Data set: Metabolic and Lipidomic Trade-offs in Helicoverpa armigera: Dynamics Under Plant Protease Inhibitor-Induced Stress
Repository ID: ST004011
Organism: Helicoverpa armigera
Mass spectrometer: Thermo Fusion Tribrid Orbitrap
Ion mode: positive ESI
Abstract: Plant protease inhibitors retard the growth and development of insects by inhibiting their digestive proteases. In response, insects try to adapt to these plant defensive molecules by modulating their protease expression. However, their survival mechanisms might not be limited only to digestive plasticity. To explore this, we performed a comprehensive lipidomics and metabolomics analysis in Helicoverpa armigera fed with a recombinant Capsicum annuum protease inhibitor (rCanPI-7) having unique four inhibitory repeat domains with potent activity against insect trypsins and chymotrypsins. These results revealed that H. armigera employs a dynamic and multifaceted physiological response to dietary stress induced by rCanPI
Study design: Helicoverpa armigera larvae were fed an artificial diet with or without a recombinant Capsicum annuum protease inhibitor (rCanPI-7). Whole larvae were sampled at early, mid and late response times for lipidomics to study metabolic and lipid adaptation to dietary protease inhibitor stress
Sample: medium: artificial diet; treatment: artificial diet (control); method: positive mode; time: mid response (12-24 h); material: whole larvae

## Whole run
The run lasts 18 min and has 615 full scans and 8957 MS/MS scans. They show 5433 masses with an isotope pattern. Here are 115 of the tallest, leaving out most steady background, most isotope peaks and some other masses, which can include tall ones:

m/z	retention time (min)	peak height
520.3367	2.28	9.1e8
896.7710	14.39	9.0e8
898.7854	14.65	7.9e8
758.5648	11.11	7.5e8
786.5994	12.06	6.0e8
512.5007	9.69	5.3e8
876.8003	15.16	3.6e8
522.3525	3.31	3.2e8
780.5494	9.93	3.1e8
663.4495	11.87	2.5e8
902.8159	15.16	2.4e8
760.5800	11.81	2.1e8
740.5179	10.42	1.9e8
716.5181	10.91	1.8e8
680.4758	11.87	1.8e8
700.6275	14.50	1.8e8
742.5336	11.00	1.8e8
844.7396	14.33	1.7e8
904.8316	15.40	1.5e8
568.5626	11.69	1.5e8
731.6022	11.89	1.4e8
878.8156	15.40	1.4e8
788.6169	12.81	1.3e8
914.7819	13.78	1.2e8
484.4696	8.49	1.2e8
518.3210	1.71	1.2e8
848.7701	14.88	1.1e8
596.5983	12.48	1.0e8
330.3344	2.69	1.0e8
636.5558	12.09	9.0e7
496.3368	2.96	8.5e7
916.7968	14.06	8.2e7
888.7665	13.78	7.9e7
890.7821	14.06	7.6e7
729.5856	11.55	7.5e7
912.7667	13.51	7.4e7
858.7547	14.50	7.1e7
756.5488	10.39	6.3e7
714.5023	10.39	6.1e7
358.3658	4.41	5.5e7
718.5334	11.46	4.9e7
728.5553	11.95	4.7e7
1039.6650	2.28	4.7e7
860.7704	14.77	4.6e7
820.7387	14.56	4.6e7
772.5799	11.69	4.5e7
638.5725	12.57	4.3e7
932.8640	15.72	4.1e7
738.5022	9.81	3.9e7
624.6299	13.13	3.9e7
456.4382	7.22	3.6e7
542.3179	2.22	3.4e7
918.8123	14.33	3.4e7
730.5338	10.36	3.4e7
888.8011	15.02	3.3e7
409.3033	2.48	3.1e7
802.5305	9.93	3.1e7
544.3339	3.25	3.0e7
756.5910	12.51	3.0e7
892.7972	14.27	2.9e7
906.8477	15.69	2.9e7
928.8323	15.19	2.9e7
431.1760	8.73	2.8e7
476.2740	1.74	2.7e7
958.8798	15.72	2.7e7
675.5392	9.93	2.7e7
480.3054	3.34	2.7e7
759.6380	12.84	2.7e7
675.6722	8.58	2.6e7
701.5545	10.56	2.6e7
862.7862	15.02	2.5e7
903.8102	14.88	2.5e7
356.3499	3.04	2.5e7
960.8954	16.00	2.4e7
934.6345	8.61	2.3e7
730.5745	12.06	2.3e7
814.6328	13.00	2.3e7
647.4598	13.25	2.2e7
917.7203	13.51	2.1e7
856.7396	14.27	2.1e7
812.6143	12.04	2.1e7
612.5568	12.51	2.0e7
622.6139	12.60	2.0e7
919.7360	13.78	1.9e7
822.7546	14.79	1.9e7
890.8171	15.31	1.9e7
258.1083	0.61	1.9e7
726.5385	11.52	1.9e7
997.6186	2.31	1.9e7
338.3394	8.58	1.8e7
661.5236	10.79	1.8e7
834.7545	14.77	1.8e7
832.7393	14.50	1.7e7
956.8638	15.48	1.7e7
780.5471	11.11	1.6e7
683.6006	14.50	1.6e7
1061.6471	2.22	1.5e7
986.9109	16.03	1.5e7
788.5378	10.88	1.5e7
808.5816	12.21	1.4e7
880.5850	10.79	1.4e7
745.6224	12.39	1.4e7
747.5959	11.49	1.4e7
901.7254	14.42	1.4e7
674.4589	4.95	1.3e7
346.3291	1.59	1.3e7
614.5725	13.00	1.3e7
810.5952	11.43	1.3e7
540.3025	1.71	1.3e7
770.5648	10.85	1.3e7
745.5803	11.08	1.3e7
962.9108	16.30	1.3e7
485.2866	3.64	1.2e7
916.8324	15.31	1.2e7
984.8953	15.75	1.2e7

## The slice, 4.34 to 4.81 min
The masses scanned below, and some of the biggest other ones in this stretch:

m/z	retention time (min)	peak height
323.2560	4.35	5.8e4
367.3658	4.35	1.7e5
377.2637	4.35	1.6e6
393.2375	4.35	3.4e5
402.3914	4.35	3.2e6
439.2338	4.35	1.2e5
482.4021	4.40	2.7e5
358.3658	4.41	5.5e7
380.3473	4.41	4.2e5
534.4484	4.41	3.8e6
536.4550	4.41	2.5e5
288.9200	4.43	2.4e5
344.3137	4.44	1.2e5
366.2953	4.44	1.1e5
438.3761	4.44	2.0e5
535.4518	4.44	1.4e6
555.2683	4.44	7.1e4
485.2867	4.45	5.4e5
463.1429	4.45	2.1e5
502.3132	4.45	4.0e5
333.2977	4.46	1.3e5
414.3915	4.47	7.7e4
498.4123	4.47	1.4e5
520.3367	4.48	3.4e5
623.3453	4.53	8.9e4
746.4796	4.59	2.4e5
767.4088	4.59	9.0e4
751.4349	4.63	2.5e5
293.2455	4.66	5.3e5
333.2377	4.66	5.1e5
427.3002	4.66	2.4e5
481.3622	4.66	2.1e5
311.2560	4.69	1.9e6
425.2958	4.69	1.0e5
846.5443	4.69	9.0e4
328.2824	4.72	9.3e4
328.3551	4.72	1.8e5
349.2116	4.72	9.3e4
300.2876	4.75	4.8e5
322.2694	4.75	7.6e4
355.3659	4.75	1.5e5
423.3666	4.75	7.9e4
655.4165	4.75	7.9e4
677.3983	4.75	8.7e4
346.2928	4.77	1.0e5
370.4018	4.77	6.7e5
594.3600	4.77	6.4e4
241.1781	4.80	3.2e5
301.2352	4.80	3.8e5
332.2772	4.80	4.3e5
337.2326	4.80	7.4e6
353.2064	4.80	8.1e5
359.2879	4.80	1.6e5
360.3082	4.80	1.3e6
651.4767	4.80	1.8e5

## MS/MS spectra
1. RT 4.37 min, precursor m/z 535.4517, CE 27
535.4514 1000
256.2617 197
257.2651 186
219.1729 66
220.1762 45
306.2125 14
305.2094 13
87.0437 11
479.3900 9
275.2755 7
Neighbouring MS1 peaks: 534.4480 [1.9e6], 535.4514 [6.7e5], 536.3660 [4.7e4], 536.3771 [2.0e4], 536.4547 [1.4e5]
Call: Best ion formula, uncertain: C33H60NO4+. What was isolated is the M+1 isotope of that ion. Confidence 0.85.

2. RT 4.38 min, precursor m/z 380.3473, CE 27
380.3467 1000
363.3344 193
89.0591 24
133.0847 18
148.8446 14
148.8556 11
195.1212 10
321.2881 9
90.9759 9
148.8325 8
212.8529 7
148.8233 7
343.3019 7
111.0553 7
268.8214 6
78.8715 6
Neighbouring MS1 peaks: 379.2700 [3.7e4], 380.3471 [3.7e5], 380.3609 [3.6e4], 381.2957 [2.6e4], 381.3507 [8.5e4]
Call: Ion formula C22H47NNaO2+; adduct and structure open. Another ion of the same compound would help confirm this.

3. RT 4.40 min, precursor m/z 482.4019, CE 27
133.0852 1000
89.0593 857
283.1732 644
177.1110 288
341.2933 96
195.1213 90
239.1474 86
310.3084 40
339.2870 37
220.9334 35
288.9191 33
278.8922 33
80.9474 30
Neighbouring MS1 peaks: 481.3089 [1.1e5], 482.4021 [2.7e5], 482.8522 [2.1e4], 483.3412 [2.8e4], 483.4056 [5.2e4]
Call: C25H56NO7+; most likely C25H52O7 as [M+NH4]+. No structure assigned. Confidence 0.80.
Assigned peaks:
- 283.1732: C12H27O7+
- 239.1474: C10H23O6+
- 195.1213: C8H19O5+
Possible structures for C25H52O7 [M+NH4]+ (probability):
- CCCCCCCCCCCCCOCCOCCOCCOCCOCCOCCO (0.13)
- CCCCCCCCCCCC(C)OCCOCCOCCOCCOCCOCCO (in silico) (0.07)
- something else (0.80)

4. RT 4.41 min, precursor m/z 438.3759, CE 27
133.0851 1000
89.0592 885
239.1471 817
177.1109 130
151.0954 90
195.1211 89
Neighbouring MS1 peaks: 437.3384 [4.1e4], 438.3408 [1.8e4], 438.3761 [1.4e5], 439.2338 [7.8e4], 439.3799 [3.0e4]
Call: C23H52NO6+; most likely C23H48O6 as [M+NH4]+. No structure assigned. Confidence 0.88. Class: Organooxygen compounds.
Assigned peaks:
- 239.1471: C10H23O6+
- 195.1211: C8H19O5+
- 151.0954: C6H15O4+
Possible structures for C23H48O6 [M+NH4]+ (probability):
- 2-[2-[2-[2-(2-tridecoxyethoxy)ethoxy]ethoxy]ethoxy]ethanol, CCCCCCCCCCCCCOCCOCCOCCOCCOCCO (0.20)
- CCCCCCCCCCCC(C)OCCOCCOCCOCCOCCO (in silico) (0.11)
- something else (0.69)

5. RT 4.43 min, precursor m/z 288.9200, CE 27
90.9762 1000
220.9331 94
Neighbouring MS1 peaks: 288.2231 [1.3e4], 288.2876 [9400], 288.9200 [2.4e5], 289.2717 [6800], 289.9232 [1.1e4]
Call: Reads as inorganic or metal-containing ion. Confidence 0.65.

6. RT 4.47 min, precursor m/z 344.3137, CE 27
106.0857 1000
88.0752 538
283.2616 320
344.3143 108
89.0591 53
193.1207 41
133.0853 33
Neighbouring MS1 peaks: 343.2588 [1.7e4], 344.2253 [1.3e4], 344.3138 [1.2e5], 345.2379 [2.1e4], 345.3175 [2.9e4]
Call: C20H42NO3+; most likely C20H41NO3 as [M+H]+. No structure assigned. Confidence 0.72.
Assigned peaks:
- 344.3143: C20H42NO3+ (precursor)
- 283.2616: C18H35O2+ (loss of C2H7NO)
- 106.0857: C4H12NO2+
- 88.0752: C4H10NO+
Possible structures for C20H41NO3 [M+H]+ (probability):
- N,N-bis(2-hydroxyethyl)hexadecanamide, CCCCCCCCCCCCCCCC(=O)N(CCO)CCO (0.47)
- something else (0.53)

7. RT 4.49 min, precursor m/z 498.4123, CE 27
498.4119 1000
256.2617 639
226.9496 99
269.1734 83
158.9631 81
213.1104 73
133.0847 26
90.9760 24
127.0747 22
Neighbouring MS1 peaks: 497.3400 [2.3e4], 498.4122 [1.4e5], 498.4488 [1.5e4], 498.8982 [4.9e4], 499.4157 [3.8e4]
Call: Tentative formulas, best first: C29H56NO5+ 0.29. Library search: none.

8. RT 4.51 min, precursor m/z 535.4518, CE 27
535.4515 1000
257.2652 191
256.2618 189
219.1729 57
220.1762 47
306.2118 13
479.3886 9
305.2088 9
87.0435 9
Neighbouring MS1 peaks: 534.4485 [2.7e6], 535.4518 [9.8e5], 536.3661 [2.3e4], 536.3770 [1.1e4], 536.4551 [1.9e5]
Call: Best ion formula, uncertain: C33H60NO4+. Confidence 0.85. Class: Fatty Acyls. What was isolated is the M+1 isotope of that ion.

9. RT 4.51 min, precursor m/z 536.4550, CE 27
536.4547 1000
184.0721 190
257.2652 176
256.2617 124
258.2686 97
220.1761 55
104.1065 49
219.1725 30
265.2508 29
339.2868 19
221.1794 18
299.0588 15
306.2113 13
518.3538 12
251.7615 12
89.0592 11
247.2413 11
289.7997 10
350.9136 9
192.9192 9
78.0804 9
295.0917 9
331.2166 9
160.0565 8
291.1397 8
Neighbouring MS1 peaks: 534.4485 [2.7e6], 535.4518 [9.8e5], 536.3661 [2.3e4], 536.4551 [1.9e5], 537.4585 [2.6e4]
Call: Low-mass fragments fit 104.1065 C5H14NO+, 89.0592 C4H9O2+. Possible markers: 104.1065 (choline). No confident formula. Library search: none.

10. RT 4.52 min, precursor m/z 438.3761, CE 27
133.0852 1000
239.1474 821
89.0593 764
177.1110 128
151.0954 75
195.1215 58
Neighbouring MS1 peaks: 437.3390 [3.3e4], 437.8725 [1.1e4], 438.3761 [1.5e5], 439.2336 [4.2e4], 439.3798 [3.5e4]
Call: C23H52NO6+; most likely C23H48O6 as [M+NH4]+. No structure assigned. Confidence 0.88. Class: Organooxygen compounds.
Assigned peaks:
- 239.1474: C10H23O6+
- 195.1215: C8H19O5+
- 151.0954: C6H15O4+
Possible structures for C23H48O6 [M+NH4]+ (probability):
- 2-[2-[2-[2-(2-tridecoxyethoxy)ethoxy]ethoxy]ethoxy]ethanol, CCCCCCCCCCCCCOCCOCCOCCOCCOCCO (0.20)
- CCCCCCCCCCCC(C)OCCOCCOCCOCCOCCO (in silico) (0.11)
- something else (0.69)

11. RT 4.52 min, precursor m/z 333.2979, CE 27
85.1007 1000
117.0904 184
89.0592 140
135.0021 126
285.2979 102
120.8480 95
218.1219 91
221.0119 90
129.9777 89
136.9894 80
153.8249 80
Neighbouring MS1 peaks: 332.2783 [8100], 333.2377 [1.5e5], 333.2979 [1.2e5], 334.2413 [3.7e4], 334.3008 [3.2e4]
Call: Ion formula C19H41O4+; adduct and structure open. This scan alone may not settle the call. Confidence 0.93. The spectrum may be mixed.
Assigned peaks:
- 117.0904: C6H13O2+
- 85.1007: C6H13+
Possible structures for C19H40O4 [M+H]+ (probability):
- 2-[2-(2-tridecoxyethoxy)ethoxy]ethanol, CCCCCCCCCCCCCOCCOCCOCCO (0.31)
- something else (0.69)

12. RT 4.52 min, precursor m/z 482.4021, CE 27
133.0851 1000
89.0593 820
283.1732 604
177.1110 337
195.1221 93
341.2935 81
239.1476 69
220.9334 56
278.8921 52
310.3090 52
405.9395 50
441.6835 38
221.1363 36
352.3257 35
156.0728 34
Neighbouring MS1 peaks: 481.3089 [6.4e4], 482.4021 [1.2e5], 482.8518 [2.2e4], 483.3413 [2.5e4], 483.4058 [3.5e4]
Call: C25H56NO7+; most likely C25H52O7 as [M+NH4]+. No structure assigned. Confidence 0.80.
Assigned peaks:
- 283.1732: C12H27O7+
- 239.1476: C10H23O6+
- 195.1221: C8H19O5+
Possible structures for C25H52O7 [M+NH4]+ (probability):
- CCCCCCCCCCCCCOCCOCCOCCOCCOCCOCCO (0.13)
- CCCCCCCCCCCC(C)OCCOCCOCCOCCOCCOCCO (in silico) (0.07)
- something else (0.80)

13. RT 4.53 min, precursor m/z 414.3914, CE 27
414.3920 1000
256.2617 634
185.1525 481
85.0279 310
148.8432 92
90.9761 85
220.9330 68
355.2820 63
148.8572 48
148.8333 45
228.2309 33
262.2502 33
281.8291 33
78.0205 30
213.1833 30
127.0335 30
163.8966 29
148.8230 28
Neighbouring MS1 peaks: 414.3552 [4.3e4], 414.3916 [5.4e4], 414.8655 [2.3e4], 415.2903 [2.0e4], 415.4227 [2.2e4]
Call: Tentative formulas, best first: C25H52NO3+ 0.28. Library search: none. The spectrum may be mixed.

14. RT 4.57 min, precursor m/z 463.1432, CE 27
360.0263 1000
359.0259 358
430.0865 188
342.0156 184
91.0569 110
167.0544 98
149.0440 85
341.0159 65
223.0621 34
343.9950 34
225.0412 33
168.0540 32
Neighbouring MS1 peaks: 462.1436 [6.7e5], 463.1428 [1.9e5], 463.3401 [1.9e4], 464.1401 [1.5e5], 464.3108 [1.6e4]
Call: Reads as siloxane background ion. This scan alone may not settle the call. Confidence 0.93.

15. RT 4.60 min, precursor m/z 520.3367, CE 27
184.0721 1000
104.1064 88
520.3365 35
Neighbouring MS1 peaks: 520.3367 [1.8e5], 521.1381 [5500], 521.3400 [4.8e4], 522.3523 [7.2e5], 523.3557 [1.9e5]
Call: Lipid: LPC 18:2 (C26H50NO7P, [M+H]+).
Assigned peaks:
- 520.3365: C26H51NO7P+ (precursor)
- 184.0721: C5H15NO4P+
- 104.1064: C5H14NO+

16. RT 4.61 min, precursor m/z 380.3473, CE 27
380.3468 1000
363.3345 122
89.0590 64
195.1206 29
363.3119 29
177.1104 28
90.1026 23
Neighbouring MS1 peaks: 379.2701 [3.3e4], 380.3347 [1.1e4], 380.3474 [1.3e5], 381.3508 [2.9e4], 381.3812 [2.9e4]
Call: Ion formula C22H47NNaO2+; adduct and structure open. Another ion of the same compound would help confirm this.

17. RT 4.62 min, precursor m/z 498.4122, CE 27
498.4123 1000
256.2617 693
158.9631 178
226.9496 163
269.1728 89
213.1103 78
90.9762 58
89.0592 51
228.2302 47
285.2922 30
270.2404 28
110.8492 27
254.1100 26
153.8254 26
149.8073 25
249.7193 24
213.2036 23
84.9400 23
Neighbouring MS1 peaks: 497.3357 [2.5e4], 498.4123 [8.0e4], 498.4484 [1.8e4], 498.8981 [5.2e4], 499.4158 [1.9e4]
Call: Low-mass fragments fit 89.0592 C4H9O2+. Tentative formulas, best first: C29H56NO5+ 0.32. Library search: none. The spectrum may be mixed.

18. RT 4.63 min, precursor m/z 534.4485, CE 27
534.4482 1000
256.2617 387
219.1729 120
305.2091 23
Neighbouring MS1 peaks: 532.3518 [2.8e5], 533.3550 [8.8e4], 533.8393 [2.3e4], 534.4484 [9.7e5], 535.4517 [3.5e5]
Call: Best ion formula, uncertain: C33H60NO4+. Confidence 0.86. Class: Fatty Acyls.
Assigned peaks:
- 534.4482: C33H60NO4+ (precursor)
- 305.2091: C19H29O3+
- 256.2617: C16H34NO+
- 219.1729: C15H23O+
Possible structures for C33H59NO4 [M+H]+ (probability):
- CCCCCCCCCCCCN(CCO)CCOC(=O)CCc1cc(C(C)(C)C)c(O)c(C(C)(C)C)c1 (in silico) (0.10)
- something else (0.90)

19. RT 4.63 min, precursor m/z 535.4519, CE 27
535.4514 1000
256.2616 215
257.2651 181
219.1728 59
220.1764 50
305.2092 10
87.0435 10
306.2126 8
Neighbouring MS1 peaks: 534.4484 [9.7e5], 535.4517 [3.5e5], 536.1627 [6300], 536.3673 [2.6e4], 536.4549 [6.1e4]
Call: Best ion formula, uncertain: C33H60NO4+. Confidence 0.85. Class: Fatty Acyls. What was isolated is the M+1 isotope of that ion.

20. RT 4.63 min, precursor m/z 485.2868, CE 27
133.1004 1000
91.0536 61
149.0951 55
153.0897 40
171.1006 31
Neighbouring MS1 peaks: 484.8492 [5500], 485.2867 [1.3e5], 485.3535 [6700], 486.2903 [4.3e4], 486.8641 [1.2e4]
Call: [M+H]+ of C29H40O6; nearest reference CCCc1ccc(C2OC(C(O)CO)C3OC(c4ccc(CCC)cc4)OC(CCC)C3O2)cc1, or a close isomer.
Assigned peaks:
- 153.0897: C9H13O2+
- 149.0951: C10H13O+
- 133.1004: C10H13+
- 91.0536: C7H7+

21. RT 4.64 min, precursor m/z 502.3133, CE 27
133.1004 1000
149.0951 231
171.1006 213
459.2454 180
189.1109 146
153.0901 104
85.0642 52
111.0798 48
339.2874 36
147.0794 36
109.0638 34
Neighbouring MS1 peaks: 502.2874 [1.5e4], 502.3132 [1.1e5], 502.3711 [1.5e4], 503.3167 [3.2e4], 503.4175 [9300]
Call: Likely CCCc1ccc(C2OC(C(O)CO)C3OC(c4ccc(CCC)cc4)OC(CCC)C3O2)cc1 (C29H40O6, [M+NH4]+). Confidence 0.88.
Assigned peaks:
- 189.1109: C9H17O4+
- 171.1006: C9H15O3+
- 153.0901: C9H13O2+
- 149.0951: C10H13O+
- 133.1004: C10H13+
- 111.0798: C7H11O+
- 85.0642: C5H9O+
Possible structures for C29H40O6 [M+NH4]+ (probability):
- CCCc1ccc(C2OC(C(O)CO)C3OC(c4ccc(CCC)cc4)OC(CCC)C3O2)cc1 (0.88)
- something else (0.12)

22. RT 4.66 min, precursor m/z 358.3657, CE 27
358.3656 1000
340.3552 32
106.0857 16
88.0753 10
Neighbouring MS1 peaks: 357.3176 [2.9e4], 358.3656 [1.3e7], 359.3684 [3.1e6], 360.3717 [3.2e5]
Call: Ion formula C22H48NO2+; adduct and structure open. Confidence 1.00.
Assigned peaks:
- 358.3656: C22H48NO2+ (precursor)
- 340.3552: C22H46NO+ (loss of H2O)

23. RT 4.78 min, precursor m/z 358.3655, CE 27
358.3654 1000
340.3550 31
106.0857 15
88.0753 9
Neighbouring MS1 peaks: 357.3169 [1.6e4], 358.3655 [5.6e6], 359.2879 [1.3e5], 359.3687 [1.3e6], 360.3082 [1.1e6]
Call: Ion formula C22H48NO2+; adduct and structure open. Confidence 1.00.
Assigned peaks:
- 358.3654: C22H48NO2+ (precursor)
- 340.3550: C22H46NO+ (loss of H2O)

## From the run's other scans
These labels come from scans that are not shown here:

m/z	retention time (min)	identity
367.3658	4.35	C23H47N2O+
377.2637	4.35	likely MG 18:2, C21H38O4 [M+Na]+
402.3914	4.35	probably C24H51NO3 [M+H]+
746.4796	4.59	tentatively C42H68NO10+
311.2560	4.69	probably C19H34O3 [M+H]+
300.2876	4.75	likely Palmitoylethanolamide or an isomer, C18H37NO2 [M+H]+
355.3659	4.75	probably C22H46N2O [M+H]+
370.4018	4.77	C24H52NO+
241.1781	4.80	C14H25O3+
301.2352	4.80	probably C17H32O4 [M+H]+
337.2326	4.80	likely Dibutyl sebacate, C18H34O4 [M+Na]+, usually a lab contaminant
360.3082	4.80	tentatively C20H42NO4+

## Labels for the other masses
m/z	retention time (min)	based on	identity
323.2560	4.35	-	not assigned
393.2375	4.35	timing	probably [M+K]+ of the molecule that gives 377.2637 (likely MG 18:2)
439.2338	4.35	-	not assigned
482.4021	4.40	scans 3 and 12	probably C25H52O7 [M+NH4]+
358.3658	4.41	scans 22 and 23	C22H48NO2+
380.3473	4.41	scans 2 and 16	probably C22H47NNaO2+
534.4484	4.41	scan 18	tentatively C33H60NO4+
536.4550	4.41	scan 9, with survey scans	probably an isotope peak of 534.4484
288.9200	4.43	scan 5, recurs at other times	probably an inorganic or metal-containing ion (perhaps background, or a peak's tail)
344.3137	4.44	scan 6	probably C20H41NO3 [M+H]+
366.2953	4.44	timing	probably [M+Na]+ of the molecule that gives 344.3137 (C20H41NO3)
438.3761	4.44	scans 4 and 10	probably C23H48O6 [M+NH4]+
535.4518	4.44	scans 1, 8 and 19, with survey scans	probably an isotope peak of 534.4484
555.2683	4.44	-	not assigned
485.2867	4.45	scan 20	tentatively CCCc1ccc(C2OC(C(O)CO)C3OC(c4ccc(CCC)cc4)OC(CCC)C3O2)cc1 or an isomer, C29H40O6 [M+H]+
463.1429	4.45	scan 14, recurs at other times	probably a siloxane background ion (perhaps background, or a peak's tail)
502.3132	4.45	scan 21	likely CCCc1ccc(C2OC(C(O)CO)C3OC(c4ccc(CCC)cc4)OC(CCC)C3O2)cc1, C29H40O6 [M+NH4]+
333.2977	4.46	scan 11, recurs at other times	probably C19H41O4+ (the spectrum may be mixed) (perhaps background, or a peak's tail)
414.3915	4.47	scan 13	not assigned
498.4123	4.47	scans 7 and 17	not assigned
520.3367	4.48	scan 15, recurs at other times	LPC 18:2, C26H50NO7P [M+H]+ (perhaps background, or a peak's tail)
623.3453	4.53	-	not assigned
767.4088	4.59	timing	probably [M+K]+ of the molecule that gives 746.4796 (tentatively C42H64O10)
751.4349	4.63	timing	probably [M+Na]+ of the molecule that gives 746.4796 (tentatively C42H64O10)
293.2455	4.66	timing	probably [M+H-H2O]+ of the molecule that gives 311.2560 (C19H34O3)
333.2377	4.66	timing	probably [M+Na]+ of the molecule that gives 311.2560 (C19H34O3)
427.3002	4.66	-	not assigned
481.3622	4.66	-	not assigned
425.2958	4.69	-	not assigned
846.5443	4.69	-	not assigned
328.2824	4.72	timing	probably [M+NH4]+ of the molecule that gives 311.2560 (C19H34O3)
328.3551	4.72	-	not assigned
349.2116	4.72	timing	probably [M+K]+ of the molecule that gives 311.2560 (C19H34O3)
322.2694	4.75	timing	probably [M+Na]+ of the molecule that gives 300.2876 (likely Palmitoylethanolamide or an isomer)
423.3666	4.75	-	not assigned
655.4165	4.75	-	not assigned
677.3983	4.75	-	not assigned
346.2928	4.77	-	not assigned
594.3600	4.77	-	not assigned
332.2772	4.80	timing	probably [M+NH4]+ of the molecule that gives 337.2326 (likely Dibutyl sebacate), usually a lab contaminant
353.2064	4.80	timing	probably [M+K]+ of the molecule that gives 337.2326 (likely Dibutyl sebacate), usually a lab contaminant
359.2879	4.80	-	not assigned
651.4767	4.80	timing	probably [2M+Na]+ of the molecule that gives 337.2326 (likely Dibutyl sebacate), usually a lab contaminant

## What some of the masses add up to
- At 4.35 min, 2 masses probably come from one molecule, likely MG 18:2 (C21H38O4): 377.2637 [M+Na]+ and 393.2375 [M+K]+.
- At 4.44 min, 2 masses probably come from one molecule, C20H41NO3: 344.3137 [M+H]+ and 366.2953 [M+Na]+.
- At 4.59 min, 3 masses probably come from one molecule, C42H64O10: 746.4796 [M+NH4]+, 751.4349 [M+Na]+ and 767.4088 [M+K]+.
- At 4.69 min, 5 masses probably come from one molecule, C19H34O3: 311.2560 [M+H]+, 333.2377 [M+Na]+, 328.2824 [M+NH4]+, 349.2116 [M+K]+ and 293.2455 [M+H-H2O]+.
- At 4.75 min, 2 masses probably come from one molecule, likely Palmitoylethanolamide or an isomer (C18H37NO2): 300.2876 [M+H]+ and 322.2694 [M+Na]+.
- At 4.80 min, 4 masses probably come from one molecule, likely Dibutyl sebacate (C18H34O4), usually a lab contaminant: 337.2326 [M+Na]+, 332.2772 [M+NH4]+, 353.2064 [M+K]+ and 651.4767 [2M+Na]+.